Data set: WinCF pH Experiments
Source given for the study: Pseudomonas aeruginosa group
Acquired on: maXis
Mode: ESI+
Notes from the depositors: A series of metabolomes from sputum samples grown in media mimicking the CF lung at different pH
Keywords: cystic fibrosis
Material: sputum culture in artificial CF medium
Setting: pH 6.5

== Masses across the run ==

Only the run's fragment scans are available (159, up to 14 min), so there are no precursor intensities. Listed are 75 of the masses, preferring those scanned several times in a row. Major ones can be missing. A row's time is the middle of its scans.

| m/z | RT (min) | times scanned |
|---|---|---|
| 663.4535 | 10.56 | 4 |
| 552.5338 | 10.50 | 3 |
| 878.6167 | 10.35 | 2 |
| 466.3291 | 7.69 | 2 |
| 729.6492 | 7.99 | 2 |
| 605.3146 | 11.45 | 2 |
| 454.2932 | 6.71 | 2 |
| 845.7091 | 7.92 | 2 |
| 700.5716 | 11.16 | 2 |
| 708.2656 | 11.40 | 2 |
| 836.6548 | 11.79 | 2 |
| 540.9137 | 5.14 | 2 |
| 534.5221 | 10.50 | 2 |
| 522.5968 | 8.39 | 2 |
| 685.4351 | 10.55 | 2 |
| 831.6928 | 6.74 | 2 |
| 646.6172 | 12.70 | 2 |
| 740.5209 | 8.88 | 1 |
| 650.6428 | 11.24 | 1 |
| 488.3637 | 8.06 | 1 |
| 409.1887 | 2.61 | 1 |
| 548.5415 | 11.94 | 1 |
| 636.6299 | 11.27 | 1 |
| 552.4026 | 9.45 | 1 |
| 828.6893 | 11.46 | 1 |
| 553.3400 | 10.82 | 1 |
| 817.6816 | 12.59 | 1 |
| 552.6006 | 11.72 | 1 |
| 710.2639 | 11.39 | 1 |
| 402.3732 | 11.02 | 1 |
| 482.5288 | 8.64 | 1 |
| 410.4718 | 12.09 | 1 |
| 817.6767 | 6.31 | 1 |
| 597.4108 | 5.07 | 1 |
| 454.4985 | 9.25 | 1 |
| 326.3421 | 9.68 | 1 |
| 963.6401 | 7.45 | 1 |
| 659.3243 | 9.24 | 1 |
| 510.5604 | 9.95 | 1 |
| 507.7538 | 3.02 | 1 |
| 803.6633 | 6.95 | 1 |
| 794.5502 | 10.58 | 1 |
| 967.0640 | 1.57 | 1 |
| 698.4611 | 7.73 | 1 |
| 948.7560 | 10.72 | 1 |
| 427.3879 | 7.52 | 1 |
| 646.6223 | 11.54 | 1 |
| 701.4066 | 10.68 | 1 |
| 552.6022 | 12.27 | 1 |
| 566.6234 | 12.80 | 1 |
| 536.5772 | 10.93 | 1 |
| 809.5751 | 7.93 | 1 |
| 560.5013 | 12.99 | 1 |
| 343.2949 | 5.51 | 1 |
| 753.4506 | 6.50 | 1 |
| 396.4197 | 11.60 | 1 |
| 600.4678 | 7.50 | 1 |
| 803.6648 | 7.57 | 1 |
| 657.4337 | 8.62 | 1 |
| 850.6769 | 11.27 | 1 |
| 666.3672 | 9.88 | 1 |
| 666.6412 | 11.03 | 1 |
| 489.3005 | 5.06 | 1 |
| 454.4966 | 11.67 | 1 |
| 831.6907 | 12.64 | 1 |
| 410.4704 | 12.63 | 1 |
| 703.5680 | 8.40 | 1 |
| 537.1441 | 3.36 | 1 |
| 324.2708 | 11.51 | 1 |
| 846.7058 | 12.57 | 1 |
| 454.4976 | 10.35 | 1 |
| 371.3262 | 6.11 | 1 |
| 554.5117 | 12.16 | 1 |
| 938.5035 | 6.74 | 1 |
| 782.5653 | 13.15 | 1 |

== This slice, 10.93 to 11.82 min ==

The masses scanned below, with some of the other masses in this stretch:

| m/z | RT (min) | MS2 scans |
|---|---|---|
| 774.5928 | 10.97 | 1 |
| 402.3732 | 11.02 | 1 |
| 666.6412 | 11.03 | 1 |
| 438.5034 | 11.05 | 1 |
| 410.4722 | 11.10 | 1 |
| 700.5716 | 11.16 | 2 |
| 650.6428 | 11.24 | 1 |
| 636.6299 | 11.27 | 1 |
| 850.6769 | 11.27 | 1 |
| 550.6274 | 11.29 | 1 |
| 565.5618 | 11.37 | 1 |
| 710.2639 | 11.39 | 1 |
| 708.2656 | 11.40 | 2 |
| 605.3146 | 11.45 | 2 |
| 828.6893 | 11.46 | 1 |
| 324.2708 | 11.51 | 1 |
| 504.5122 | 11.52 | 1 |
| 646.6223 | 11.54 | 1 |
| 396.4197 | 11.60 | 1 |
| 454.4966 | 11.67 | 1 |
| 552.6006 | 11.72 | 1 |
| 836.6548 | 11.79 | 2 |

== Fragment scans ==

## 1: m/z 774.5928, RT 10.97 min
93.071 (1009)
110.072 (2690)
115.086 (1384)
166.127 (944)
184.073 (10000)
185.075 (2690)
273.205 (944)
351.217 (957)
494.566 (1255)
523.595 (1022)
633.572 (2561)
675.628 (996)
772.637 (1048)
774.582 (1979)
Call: Precursor loses C2H8NO4P to 633.572. Low-mass fragments fit 115.086 C5H11N2O+.

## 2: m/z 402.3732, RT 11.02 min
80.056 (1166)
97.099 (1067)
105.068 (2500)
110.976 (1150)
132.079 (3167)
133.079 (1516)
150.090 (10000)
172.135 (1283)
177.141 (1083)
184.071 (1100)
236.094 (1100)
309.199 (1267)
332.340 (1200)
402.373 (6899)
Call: Ion formula probably C27H48NO+. Some main peaks are unassigned, so the spectrum may be mixed.

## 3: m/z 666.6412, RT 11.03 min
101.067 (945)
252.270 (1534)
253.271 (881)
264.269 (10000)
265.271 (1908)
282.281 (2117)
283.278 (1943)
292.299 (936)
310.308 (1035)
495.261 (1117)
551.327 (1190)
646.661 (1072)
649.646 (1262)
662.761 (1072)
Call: Probably Cer 42:1;O3, C42H83NO4, as [M+H]+.

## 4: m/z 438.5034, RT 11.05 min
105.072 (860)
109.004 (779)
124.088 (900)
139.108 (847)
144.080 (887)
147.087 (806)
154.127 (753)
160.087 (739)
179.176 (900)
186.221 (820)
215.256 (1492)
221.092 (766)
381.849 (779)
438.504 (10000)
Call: Ion formula probably C30H64N+. A better scan would help confirm this.

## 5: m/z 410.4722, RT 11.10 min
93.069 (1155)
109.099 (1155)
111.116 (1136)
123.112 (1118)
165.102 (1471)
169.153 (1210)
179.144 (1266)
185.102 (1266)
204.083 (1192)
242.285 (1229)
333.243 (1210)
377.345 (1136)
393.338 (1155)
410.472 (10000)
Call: Ion formula probably C28H60N+. A better scan would help confirm this. Some main peaks are unassigned, so the spectrum may be mixed.

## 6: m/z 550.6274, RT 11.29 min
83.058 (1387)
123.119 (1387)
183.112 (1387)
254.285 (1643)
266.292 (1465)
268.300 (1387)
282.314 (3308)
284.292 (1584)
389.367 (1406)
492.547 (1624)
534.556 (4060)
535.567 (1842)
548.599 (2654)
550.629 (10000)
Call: Ion formula probably C38H80N+. A better scan would help confirm this. Some main peaks are unassigned, so the spectrum may be mixed.

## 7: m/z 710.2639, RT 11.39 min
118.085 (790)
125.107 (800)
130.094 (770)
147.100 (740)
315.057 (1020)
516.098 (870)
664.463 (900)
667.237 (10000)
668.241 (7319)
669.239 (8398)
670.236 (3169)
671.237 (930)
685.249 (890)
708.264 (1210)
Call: Low-mass fragments fit 125.107 C7H13N2+.

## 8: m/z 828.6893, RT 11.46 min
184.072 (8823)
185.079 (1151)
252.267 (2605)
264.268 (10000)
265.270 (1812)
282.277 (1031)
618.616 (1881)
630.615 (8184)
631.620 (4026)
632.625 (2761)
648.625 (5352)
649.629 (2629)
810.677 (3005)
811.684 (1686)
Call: Precursor loses H2O to 810.677, C6H12O6 to 648.625.

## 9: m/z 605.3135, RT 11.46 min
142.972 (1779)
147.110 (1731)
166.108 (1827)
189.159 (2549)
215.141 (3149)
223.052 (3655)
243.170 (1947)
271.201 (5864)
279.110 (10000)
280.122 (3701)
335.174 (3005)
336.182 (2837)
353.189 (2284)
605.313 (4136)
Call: Tentatively Bis (2,4-di-tert-butylphenyl) pentaerythritol diphosphite, CC(C)(C)c1ccc(OP2OCC3(CO2)COP(Oc2ccc(C(C)(C)C)cc2C(C)(C)C)OC3)c(C(C)(C)C)c1 (C33H50O6P2, [M+H]+).

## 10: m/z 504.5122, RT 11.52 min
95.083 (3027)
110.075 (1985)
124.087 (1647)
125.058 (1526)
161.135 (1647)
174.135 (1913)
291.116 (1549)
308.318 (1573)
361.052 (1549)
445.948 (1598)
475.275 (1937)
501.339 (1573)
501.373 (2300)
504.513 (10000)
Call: Ion formula probably C32H67NNaO+. This ion alone may not settle the call. Some main peaks are unassigned, so the spectrum may be mixed.

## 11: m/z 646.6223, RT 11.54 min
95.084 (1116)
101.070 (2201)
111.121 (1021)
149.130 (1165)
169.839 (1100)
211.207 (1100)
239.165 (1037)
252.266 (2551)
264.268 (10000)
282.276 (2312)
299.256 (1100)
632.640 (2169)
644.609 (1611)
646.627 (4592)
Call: Ranked ion formulas (unconfirmed): C44H81NNa+, score 0.15. Low-mass fragments fit 101.070 C4H9N2O+.

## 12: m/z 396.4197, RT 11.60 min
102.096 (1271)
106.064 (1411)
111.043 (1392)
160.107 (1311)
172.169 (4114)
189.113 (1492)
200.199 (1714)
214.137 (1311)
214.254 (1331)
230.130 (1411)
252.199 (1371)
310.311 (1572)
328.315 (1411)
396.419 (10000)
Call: Ion formula probably C26H54NO+. Some main peaks are unassigned, so the spectrum may be mixed.

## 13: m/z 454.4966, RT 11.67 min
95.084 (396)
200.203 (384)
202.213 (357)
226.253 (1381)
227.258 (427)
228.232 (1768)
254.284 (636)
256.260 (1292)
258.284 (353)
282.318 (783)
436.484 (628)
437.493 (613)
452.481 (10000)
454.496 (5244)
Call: Ion C30H64NO+, likely [M+H]+ of C30H63NO; structure open.

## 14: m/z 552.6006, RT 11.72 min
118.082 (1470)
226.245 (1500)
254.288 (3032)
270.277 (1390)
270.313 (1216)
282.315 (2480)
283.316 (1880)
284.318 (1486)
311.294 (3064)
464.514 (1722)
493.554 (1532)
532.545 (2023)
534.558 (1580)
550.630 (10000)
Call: No annotation.

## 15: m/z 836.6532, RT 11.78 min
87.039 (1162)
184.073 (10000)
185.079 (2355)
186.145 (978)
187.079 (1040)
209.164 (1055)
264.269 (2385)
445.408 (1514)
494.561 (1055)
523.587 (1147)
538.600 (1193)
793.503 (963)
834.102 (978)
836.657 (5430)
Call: Ion formula probably C49H91NO7P+. (p = 0.75). Likely class: Glycerophospholipids.
Peak formulas, by exact mass: m/z 836.657 precursor; m/z 264.269 C18H34N+; m/z 184.073 C5H15NO4P+

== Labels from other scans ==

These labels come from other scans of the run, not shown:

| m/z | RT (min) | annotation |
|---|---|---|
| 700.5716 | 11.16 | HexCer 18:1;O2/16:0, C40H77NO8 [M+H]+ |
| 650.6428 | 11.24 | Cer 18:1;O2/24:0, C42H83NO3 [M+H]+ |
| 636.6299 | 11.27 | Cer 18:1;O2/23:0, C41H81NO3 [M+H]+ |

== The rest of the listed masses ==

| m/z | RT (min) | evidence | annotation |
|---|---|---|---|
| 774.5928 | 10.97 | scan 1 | no label |
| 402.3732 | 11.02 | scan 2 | tentatively C27H48NO+ (the spectrum may be mixed) |
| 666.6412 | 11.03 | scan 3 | likely Cer 42:1;O3, C42H83NO4 [M+H]+ |
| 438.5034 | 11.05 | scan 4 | tentatively C30H64N+ |
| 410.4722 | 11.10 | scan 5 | tentatively C28H60N+ (the spectrum may be mixed) |
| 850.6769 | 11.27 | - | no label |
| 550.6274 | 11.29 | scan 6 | tentatively C38H80N+ (the spectrum may be mixed) |
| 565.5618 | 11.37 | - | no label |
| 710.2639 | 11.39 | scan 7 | no label |
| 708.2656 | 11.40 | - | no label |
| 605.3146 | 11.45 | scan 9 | tentatively Bis (2,4-di-tert-butylphenyl) pentaerythritol diphosphite, C33H50O6P2 [M+H]+, usually a lab contaminant |
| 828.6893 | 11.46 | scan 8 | no label |
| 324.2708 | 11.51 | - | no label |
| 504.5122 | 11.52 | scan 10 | tentatively C32H67NNaO+ (the spectrum may be mixed) |
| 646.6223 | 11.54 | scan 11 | no label |
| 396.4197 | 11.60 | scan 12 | tentatively C26H54NO+ (the spectrum may be mixed) |
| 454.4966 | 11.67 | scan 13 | probably C30H63NO [M+H]+ |
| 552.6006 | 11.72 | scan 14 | no label |
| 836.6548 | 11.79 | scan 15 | tentatively C49H91NO7P+ |